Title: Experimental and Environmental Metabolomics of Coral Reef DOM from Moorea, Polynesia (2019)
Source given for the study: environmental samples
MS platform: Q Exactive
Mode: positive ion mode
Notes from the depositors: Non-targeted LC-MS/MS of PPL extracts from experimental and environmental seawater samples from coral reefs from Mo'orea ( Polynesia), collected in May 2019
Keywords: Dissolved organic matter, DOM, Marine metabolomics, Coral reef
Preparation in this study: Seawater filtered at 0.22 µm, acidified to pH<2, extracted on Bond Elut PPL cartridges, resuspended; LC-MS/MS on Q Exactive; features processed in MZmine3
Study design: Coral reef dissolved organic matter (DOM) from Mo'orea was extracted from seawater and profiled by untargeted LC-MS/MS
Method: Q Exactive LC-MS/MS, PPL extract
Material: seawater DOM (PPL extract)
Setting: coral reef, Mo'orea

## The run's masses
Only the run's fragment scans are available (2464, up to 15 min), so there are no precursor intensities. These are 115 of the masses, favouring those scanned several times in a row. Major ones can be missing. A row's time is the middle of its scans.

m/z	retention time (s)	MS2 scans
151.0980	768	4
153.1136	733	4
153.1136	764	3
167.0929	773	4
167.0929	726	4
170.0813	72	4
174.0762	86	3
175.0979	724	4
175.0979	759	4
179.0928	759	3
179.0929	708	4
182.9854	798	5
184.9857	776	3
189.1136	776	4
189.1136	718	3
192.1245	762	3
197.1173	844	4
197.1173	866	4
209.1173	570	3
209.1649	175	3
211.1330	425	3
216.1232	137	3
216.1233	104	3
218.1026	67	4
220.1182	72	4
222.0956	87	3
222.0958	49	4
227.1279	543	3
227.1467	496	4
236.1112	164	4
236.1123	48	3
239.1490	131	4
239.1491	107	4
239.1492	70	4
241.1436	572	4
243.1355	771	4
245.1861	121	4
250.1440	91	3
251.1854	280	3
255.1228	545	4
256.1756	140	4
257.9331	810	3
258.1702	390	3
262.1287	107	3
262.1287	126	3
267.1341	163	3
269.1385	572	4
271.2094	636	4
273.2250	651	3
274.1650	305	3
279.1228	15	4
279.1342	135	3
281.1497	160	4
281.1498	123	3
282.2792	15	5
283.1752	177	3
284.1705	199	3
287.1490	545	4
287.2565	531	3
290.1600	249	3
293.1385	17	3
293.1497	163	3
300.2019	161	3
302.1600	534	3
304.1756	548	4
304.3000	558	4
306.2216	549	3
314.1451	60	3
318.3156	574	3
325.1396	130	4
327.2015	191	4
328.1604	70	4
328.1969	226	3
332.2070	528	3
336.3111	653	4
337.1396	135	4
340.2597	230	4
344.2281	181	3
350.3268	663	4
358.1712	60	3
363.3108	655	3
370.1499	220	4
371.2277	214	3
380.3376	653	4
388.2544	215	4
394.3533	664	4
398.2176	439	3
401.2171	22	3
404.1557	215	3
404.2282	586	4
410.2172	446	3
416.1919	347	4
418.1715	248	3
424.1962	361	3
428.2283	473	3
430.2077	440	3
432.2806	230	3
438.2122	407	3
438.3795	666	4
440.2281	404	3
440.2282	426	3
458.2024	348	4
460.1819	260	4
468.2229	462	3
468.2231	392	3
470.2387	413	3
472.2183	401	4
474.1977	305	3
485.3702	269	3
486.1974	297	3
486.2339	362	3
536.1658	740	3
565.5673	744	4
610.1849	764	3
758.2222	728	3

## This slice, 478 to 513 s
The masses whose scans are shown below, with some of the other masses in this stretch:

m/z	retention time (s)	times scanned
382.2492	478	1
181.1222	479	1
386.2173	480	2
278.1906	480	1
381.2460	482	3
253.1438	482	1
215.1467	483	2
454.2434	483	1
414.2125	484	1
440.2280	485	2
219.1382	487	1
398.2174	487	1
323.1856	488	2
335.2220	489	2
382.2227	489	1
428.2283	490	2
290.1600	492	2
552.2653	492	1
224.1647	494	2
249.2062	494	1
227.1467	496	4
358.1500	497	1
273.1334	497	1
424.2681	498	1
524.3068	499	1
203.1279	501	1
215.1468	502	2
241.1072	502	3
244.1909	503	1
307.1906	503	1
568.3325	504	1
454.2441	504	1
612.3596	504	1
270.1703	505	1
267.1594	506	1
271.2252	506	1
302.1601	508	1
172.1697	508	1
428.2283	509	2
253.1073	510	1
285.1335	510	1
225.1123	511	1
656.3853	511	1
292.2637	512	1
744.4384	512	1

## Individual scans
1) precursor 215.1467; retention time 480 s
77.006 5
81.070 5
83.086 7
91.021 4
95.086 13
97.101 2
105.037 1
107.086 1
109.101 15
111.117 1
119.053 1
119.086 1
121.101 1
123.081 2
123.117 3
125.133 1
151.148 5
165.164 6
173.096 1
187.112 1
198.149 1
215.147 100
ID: C12H23OS+; most likely C12H22OS as [M+H]+. No structure assigned.
Assigned peaks:
- 77.006 = C2H5OS+ loss of C10H18
- 81.070 = C6H9+ loss of C6H14OS
- 83.086 = C6H11+ loss of C6H12OS
- 91.021 = C3H7OS+ loss of C9H16
- 95.086 = C7H11+ loss of C5H12OS
- 97.101 = C7H13+ loss of C5H10OS
- 105.037 = C4H9OS+ loss of C8H14
- 107.086 = C8H11+
- 109.101 = C8H13+ loss of C4H10OS
- 111.117 = C8H15+ loss of C4H8OS
- 119.053 = C5H11OS+ loss of C7H12
- 119.086 = C9H11+
- 121.101 = C9H13+
- 123.081 = C8H11O+
- 123.117 = C9H15+ loss of C3H8OS
- 125.133 = C9H17+ loss of C3H6OS
- 151.148 = C11H19+ loss of CH4OS
- 165.164 = C12H21+ loss of H2OS
- 215.147 = precursor

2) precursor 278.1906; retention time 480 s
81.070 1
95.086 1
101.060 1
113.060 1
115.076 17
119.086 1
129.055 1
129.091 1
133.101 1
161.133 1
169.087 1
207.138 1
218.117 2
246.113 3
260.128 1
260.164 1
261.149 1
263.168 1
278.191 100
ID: Composition C20H24N+; not identified further. This scan alone may not settle the call.

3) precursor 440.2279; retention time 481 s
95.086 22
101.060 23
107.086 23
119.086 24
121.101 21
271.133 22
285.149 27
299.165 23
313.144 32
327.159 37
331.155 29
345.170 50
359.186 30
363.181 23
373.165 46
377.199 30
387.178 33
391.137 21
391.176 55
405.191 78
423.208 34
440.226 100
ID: C22H34NO8+; most likely C22H30O8 as [M+NH4]+. No structure assigned.
Assigned peaks:
- 95.086 = C7H11+
- 101.060 = C5H9O2+
- 107.086 = C8H11+
- 119.086 = C9H11+
- 121.101 = C9H13+
- 299.165 = C19H23O3+
- 313.144 = C19H21O4+
- 327.159 = C20H23O4+
- 331.155 = C19H23O5+
- 345.170 = C20H25O5+
- 359.186 = C21H27O5+
- 363.181 = C20H27O6+ loss of C2H7NO2
- 373.165 = C21H25O6+
- 391.176 = C21H27O7+
- 405.191 = C22H29O7+ loss of H2O + NH3
- 440.226 = precursor

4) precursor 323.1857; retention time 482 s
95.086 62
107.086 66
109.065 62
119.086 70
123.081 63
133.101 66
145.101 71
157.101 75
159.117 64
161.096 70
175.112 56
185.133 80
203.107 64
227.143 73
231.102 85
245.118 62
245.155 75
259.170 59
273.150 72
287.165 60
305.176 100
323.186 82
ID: C18H27O5+; most likely C18H26O5 as [M+H]+. No structure assigned.
Assigned peaks:
- 95.086 = C7H11+
- 107.086 = C8H11+
- 109.065 = C7H9O+
- 119.086 = C9H11+
- 123.081 = C8H11O+
- 133.101 = C10H13+ loss of C8H14O5
- 145.101 = C11H13+ loss of C7H14O5
- 157.101 = C12H13+ loss of C6H14O5
- 159.117 = C12H15+ loss of C6H12O5
- 161.096 = C11H13O+ loss of C7H14O4
- 175.112 = C12H15O+ loss of C6H12O4
- 185.133 = C14H17+ loss of C4H10O5
- 203.107 = C13H15O2+ loss of C5H12O3
- 227.143 = C16H19O+
- 245.118 = C15H17O3+
- 245.155 = C16H21O2+ loss of C2H6O3
- 259.170 = C17H23O2+ loss of CH2O2 + H2O
- 273.150 = C17H21O3+
- 287.165 = C18H23O3+ loss of 2 H2O
- 305.176 = C18H25O4+ loss of H2O
- 323.186 = precursor

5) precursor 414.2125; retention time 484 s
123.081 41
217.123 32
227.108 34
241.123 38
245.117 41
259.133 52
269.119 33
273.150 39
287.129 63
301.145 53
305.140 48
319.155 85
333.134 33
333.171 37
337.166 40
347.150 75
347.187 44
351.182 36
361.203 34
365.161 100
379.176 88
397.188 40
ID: C20H32NO8+; most likely C20H28O8 as [M+NH4]+. No structure assigned.
Assigned peaks:
- 123.081 = C8H11O+
- 217.123 = C14H17O2+ loss of C6H15NO6
- 227.108 = C15H15O2+
- 273.150 = C17H21O3+
- 287.129 = C17H19O4+
- 301.145 = C18H21O4+
- 305.140 = C17H21O5+
- 319.155 = C18H23O5+
- 333.134 = C18H21O6+
- 333.171 = C19H25O5+
- 337.166 = C18H25O6+ loss of C2H7NO2
- 347.150 = C19H23O6+
- 351.182 = C19H27O6+ loss of CH5NO2
- 365.161 = C19H25O7+
- 379.176 = C20H27O7+ loss of H2O + NH3
- 397.188 = C20H29O8+ loss of NH3

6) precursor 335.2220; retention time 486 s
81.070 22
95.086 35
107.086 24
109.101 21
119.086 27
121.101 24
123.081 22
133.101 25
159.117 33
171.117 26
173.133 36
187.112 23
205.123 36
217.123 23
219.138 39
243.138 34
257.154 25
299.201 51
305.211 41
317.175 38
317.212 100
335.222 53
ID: Composition C20H31O4+; not identified further.
Assigned peaks:
- 81.070 = C6H9+
- 95.086 = C7H11+
- 107.086 = C8H11+
- 109.101 = C8H13+
- 119.086 = C9H11+
- 121.101 = C9H13+
- 123.081 = C8H11O+
- 133.101 = C10H13+
- 159.117 = C12H15+ loss of C8H16O4
- 171.117 = C13H15+ loss of C7H16O4
- 173.133 = C13H17+ loss of C7H14O4
- 187.112 = C13H15O+ loss of C7H16O3
- 205.123 = C13H17O2+ loss of C7H14O2
- 217.123 = C14H17O2+ loss of C6H14O2
- 219.138 = C14H19O2+ loss of C6H12O2
- 257.154 = C17H21O2+
- 299.201 = C20H27O2+ loss of 2 H2O
- 305.211 = C19H29O3+ loss of CH2O
- 317.212 = C20H29O3+ loss of H2O
- 335.222 = precursor

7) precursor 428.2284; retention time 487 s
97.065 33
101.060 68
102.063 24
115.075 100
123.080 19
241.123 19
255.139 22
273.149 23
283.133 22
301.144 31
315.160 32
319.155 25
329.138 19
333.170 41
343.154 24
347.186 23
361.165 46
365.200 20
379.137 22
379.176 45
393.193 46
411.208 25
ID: C21H34NO8+; most likely C21H30O8 as [M+NH4]+. No structure assigned.
Assigned peaks:
- 97.065 = C6H9O+
- 101.060 = C5H9O2+
- 115.075 = C6H11O2+
- 123.080 = C8H11O+
- 283.133 = C18H19O3+
- 301.144 = C18H21O4+
- 315.160 = C19H23O4+
- 319.155 = C18H23O5+
- 329.138 = C19H21O5+
- 333.170 = C19H25O5+
- 343.154 = C20H23O5+
- 347.186 = C20H27O5+
- 361.165 = C20H25O6+
- 379.176 = C20H27O7+
- 393.193 = C21H29O7+ loss of H2O + NH3

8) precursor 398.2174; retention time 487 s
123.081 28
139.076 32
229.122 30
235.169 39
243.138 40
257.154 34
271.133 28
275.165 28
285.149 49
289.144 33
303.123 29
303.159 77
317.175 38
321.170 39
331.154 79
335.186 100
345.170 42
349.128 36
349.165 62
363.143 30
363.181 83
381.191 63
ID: C20H32NO7+; most likely C20H28O7 as [M+NH4]+. No structure assigned.
Assigned peaks:
- 123.081 = C8H11O+
- 139.076 = C8H11O2+
- 235.169 = C15H23O2+ loss of C5H9NO5
- 257.154 = C17H21O2+
- 271.133 = C17H19O3+
- 275.165 = C17H23O3+ loss of C3H9NO4
- 285.149 = C18H21O3+
- 289.144 = C17H21O4+
- 303.123 = C17H19O5+
- 303.159 = C18H23O4+
- 317.175 = C19H25O4+
- 321.170 = C18H25O5+ loss of C2H7NO2
- 331.154 = C19H23O5+
- 335.186 = C19H27O5+ loss of CH5NO2
- 345.170 = C20H25O5+ loss of 2 H2O + NH3
- 349.165 = C19H25O6+
- 363.181 = C20H27O6+ loss of H2O + NH3
- 381.191 = C20H29O7+ loss of NH3

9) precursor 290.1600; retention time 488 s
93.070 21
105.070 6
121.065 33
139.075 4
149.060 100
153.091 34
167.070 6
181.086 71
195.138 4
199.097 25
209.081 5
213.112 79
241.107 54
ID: Composition C13H24NO6+; not identified further.
Assigned peaks:
- 93.070 = C7H9+ loss of C6H15NO6
- 105.070 = C8H9+
- 121.065 = C8H9O+
- 149.060 = C9H9O2+
- 153.091 = C9H13O2+ loss of C4H11NO4
- 181.086 = C10H13O3+
- 195.138 = C12H19O2+ loss of CH5NO4
- 199.097 = C10H15O4+ loss of C3H9NO2
- 209.081 = C11H13O4+
- 213.112 = C11H17O4+ loss of C2H7NO2
- 241.107 = C12H17O5+

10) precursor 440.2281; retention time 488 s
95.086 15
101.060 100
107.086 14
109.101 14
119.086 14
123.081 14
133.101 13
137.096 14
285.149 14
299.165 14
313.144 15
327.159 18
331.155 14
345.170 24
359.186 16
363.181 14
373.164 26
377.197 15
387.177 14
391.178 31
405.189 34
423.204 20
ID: C22H34NO8+; most likely C22H30O8 as [M+NH4]+. No structure assigned.
Assigned peaks:
- 95.086 = C7H11+
- 101.060 = C5H9O2+
- 107.086 = C8H11+
- 109.101 = C8H13+
- 119.086 = C9H11+
- 123.081 = C8H11O+
- 133.101 = C10H13+
- 137.096 = C9H13O+
- 299.165 = C19H23O3+
- 313.144 = C19H21O4+
- 327.159 = C20H23O4+
- 331.155 = C19H23O5+
- 345.170 = C20H25O5+
- 359.186 = C21H27O5+
- 363.181 = C20H27O6+ loss of C2H7NO2
- 373.164 = C21H25O6+
- 377.197 = C21H29O6+ loss of CH5NO2

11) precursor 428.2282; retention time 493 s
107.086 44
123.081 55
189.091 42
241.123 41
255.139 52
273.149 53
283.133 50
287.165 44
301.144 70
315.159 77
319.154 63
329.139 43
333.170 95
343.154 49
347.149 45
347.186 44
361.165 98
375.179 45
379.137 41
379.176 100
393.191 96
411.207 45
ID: C21H34NO8+; most likely C21H30O8 as [M+NH4]+. No structure assigned.
Assigned peaks:
- 107.086 = C8H11+
- 123.081 = C8H11O+
- 189.091 = C12H13O2+
- 283.133 = C18H19O3+
- 287.165 = C18H23O3+
- 301.144 = C18H21O4+
- 315.159 = C19H23O4+
- 319.154 = C18H23O5+
- 329.139 = C19H21O5+
- 333.170 = C19H25O5+
- 343.154 = C20H23O5+
- 347.149 = C19H23O6+
- 347.186 = C20H27O5+
- 361.165 = C20H25O6+
- 379.176 = C20H27O7+
- 393.191 = C21H29O7+ loss of H2O + NH3

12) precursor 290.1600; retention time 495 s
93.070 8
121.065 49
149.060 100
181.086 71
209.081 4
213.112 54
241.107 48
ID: Composition C13H24NO6+; not identified further.
Assigned peaks:
- 93.070 = C7H9+ loss of C6H15NO6
- 121.065 = C8H9O+
- 149.060 = C9H9O2+
- 181.086 = C10H13O3+
- 209.081 = C11H13O4+
- 213.112 = C11H17O4+ loss of C2H7NO2
- 241.107 = C12H17O5+

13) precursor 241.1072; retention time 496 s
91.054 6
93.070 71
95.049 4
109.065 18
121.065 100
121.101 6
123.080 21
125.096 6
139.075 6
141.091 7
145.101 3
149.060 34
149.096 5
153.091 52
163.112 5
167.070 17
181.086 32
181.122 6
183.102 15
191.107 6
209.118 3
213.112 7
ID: Composition C12H17O5+; not identified further.
Assigned peaks:
- 91.054 = C7H7+ loss of C5H10O5
- 93.070 = C7H9+ loss of C5H8O5
- 109.065 = C7H9O+ loss of C5H8O4
- 121.065 = C8H9O+ loss of C4H8O4
- 121.101 = C9H13+ loss of C3H4O5
- 123.080 = C8H11O+ loss of C4H6O4
- 125.096 = C8H13O+ loss of C4H4O4
- 139.075 = C8H11O2+ loss of C4H6O3
- 141.091 = C8H13O2+ loss of C4H4O3
- 149.060 = C9H9O2+ loss of C3H8O3
- 149.096 = C10H13O+ loss of C2H4O4
- 153.091 = C9H13O2+ loss of C3H4O3
- 163.112 = C11H15O+ loss of CH2O4
- 167.070 = C9H11O3+ loss of C3H6O2
- 181.086 = C10H13O3+ loss of C2H4O2
- 183.102 = C10H15O3+ loss of C2H2O2
- 213.112 = C11H17O4+ loss of CO

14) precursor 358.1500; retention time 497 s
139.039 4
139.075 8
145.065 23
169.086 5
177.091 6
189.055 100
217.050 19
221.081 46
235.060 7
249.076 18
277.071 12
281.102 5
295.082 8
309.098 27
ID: C16H24NO8+; most likely C16H20O8 as [M+NH4]+. No structure assigned. Class: Carboxylic acids and derivatives.
Assigned peaks:
- 139.075 = C8H11O2+
- 145.065 = C10H9O+
- 169.086 = C9H13O3+ loss of C7H11NO5
- 177.091 = C11H13O2+ loss of C5H11NO6
- 189.055 = C11H9O3+
- 221.081 = C12H13O4+ loss of C4H11NO4
- 249.076 = C13H13O5+
- 277.071 = C14H13O6+
- 281.102 = C14H17O6+ loss of C2H7NO2
- 295.082 = C14H15O7+
- 309.098 = C15H17O7+

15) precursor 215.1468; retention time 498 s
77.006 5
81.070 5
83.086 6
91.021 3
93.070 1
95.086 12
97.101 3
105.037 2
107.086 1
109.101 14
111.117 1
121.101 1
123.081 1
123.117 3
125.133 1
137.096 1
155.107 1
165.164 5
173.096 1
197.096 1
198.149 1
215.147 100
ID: C12H23OS+; most likely C12H22OS as [M+H]+. No structure assigned.
Assigned peaks:
- 77.006 = C2H5OS+ loss of C10H18
- 81.070 = C6H9+ loss of C6H14OS
- 83.086 = C6H11+ loss of C6H12OS
- 91.021 = C3H7OS+ loss of C9H16
- 93.070 = C7H9+
- 95.086 = C7H11+ loss of C5H12OS
- 97.101 = C7H13+ loss of C5H10OS
- 105.037 = C4H9OS+ loss of C8H14
- 107.086 = C8H11+
- 109.101 = C8H13+ loss of C4H10OS
- 111.117 = C8H15+ loss of C4H8OS
- 121.101 = C9H13+
- 123.081 = C8H11O+
- 123.117 = C9H15+ loss of C3H8OS
- 125.133 = C9H17+ loss of C3H6OS
- 137.096 = C9H13O+
- 165.164 = C12H21+ loss of H2OS
- 215.147 = precursor

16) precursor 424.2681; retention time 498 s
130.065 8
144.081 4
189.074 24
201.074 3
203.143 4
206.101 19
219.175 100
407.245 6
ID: Best ion formula, uncertain: C21H39NNaO6+. This ion alone may not settle the call.
Assigned peaks:
- 130.065 = C9H8N+
- 189.074 = C6H14NaO5+
- 203.143 = C14H19O+
- 219.175 = C15H23O+

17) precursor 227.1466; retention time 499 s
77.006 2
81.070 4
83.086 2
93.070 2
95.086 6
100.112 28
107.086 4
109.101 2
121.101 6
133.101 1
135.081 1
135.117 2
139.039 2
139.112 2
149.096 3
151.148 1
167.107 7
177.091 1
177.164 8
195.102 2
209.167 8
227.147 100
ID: Composition C13H23OS+; not identified further. This scan alone may not settle the call.

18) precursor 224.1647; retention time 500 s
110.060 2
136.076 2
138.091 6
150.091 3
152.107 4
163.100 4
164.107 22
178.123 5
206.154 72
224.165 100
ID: C13H22NO2+; most likely C13H21NO2 as [M+H]+. No structure assigned.
Assigned peaks:
- 138.091 = C8H12NO+ loss of C5H10O
- 152.107 = C9H14NO+ loss of C4H8O
- 164.107 = C10H14NO+ loss of C3H8O
- 178.123 = C11H16NO+ loss of C2H6O
- 206.154 = C13H20NO+ loss of H2O
- 224.165 = precursor

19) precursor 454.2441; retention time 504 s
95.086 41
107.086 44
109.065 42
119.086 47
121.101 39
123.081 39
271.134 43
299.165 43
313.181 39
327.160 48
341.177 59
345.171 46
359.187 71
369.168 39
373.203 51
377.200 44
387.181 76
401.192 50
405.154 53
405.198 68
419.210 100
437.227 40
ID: C23H36NO8+; most likely C23H32O8 as [M+NH4]+. No structure assigned. Class: Prenol lipids.
Assigned peaks:
- 95.086 = C7H11+
- 107.086 = C8H11+
- 109.065 = C7H9O+
- 119.086 = C9H11+
- 121.101 = C9H13+
- 123.081 = C8H11O+
- 313.181 = C20H25O3+
- 327.160 = C20H23O4+
- 341.177 = C21H25O4+
- 345.171 = C20H25O5+
- 359.187 = C21H27O5+
- 373.203 = C22H29O5+
- 387.181 = C22H27O6+

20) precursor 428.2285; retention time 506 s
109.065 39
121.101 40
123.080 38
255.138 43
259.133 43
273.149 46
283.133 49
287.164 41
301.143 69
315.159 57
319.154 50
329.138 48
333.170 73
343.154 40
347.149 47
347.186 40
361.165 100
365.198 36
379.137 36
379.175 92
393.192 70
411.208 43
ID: C21H34NO8+; most likely C21H30O8 as [M+NH4]+. No structure assigned.
Assigned peaks:
- 109.065 = C7H9O+
- 121.101 = C9H13+
- 123.080 = C8H11O+
- 283.133 = C18H19O3+
- 287.164 = C18H23O3+
- 301.143 = C18H21O4+
- 315.159 = C19H23O4+
- 319.154 = C18H23O5+
- 329.138 = C19H21O5+
- 333.170 = C19H25O5+
- 343.154 = C20H23O5+
- 347.149 = C19H23O6+
- 347.186 = C20H27O5+
- 361.165 = C20H25O6+
- 365.198 = C20H29O6+ loss of CH5NO2
- 379.175 = C20H27O7+
- 393.192 = C21H29O7+ loss of H2O + NH3

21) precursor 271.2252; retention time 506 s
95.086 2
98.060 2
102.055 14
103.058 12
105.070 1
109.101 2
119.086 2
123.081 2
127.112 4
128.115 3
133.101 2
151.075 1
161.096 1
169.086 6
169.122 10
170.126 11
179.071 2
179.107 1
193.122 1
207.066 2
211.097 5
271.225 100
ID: Low-mass fragments fit 169.122 C10H17O2+, 127.112 C8H15O+, 109.101 C8H13+, 95.086 C7H11+. No formula scored well. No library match.

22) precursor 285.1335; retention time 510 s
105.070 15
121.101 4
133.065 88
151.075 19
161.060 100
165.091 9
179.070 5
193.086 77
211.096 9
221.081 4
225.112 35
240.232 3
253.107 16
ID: C14H21O6+; most likely C14H20O6 as [M+H]+. No structure assigned.
Assigned peaks:
- 105.070 = C8H9+ loss of C6H12O6
- 121.101 = C9H13+ loss of C5H8O6
- 133.065 = C9H9O+ loss of C5H12O5
- 151.075 = C9H11O2+ loss of C5H10O4
- 165.091 = C10H13O2+ loss of C4H8O4
- 179.070 = C10H11O3+ loss of C4H10O3
- 193.086 = C11H13O3+ loss of C3H8O3
- 211.096 = C11H15O4+ loss of C3H6O2
- 225.112 = C12H17O4+ loss of C2H4O2
- 253.107 = C13H17O5+ loss of CH4O

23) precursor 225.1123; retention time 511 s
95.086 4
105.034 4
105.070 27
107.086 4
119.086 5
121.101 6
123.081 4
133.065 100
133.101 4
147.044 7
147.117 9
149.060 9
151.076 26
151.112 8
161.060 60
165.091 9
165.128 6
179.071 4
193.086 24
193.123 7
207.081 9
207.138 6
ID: Composition C12H17O4+; not identified further.
Assigned peaks:
- 105.070 = C8H9+ loss of C4H8O4
- 107.086 = C8H11+ loss of C4H6O4
- 119.086 = C9H11+ loss of C3H6O4
- 121.101 = C9H13+ loss of C3H4O4
- 133.065 = C9H9O+ loss of C3H8O3
- 147.044 = C9H7O2+
- 147.117 = C11H15+ loss of CH2O4
- 149.060 = C9H9O2+ loss of C3H8O2
- 151.076 = C9H11O2+ loss of C3H6O2
- 151.112 = C10H15O+ loss of C2H2O3
- 161.060 = C10H9O2+
- 165.091 = C10H13O2+ loss of C2H4O2
- 179.071 = C10H11O3+ loss of C2H6O
- 193.086 = C11H13O3+ loss of CH4O

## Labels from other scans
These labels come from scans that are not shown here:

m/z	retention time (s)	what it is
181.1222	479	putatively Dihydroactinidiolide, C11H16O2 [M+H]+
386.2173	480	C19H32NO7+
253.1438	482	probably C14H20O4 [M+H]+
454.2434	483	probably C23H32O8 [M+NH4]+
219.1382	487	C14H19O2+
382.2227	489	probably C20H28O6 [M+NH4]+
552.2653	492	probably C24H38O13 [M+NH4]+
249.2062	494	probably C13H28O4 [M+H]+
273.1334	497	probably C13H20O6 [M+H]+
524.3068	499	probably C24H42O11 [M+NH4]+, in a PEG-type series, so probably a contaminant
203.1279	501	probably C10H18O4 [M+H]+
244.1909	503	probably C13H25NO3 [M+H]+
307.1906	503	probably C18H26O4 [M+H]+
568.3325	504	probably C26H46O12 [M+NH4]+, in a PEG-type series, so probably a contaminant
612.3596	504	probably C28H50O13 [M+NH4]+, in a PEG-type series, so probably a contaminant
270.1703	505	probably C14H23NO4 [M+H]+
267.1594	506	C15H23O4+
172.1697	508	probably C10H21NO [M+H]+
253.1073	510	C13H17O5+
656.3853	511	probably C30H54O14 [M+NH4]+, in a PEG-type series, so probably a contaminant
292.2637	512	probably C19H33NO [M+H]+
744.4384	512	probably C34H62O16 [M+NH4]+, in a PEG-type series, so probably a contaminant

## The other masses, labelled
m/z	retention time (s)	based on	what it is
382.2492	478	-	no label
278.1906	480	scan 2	probably C20H24N+
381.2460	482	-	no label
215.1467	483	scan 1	probably C12H22OS [M+H]+
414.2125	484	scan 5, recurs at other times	probably C20H28O8 [M+NH4]+ (perhaps background, or a peak's tail)
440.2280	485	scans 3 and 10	probably C22H30O8 [M+NH4]+
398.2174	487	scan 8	probably C20H28O7 [M+NH4]+
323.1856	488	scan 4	probably C18H26O5 [M+H]+
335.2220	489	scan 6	C20H31O4+
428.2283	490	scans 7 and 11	probably C21H30O8 [M+NH4]+
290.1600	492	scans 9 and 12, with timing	probably [M+NH4]+ of the molecule that gives 273.1334 (C13H20O6)
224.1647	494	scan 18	probably C13H21NO2 [M+H]+
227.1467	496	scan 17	probably C13H23OS+
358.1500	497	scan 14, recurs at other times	probably C16H20O8 [M+NH4]+ (perhaps background, or a peak's tail)
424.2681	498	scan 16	tentatively C21H39NNaO6+
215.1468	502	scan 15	probably C12H22OS [M+H]+
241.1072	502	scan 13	C12H17O5+
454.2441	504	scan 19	probably C23H32O8 [M+NH4]+
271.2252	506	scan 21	no label
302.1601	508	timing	probably [M+NH4]+ of the molecule that gives 285.1335 (C14H20O6)
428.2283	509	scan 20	probably C21H30O8 [M+NH4]+
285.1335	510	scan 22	probably C14H20O6 [M+H]+
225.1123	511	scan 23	C12H17O4+

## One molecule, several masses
- At 497 s, 2 masses probably come from one molecule, C13H20O6: 273.1334 [M+H]+ and 290.1600 [M+NH4]+.
- At 510 s, 2 masses probably come from one molecule, C14H20O6: 285.1335 [M+H]+ and 302.1601 [M+NH4]+.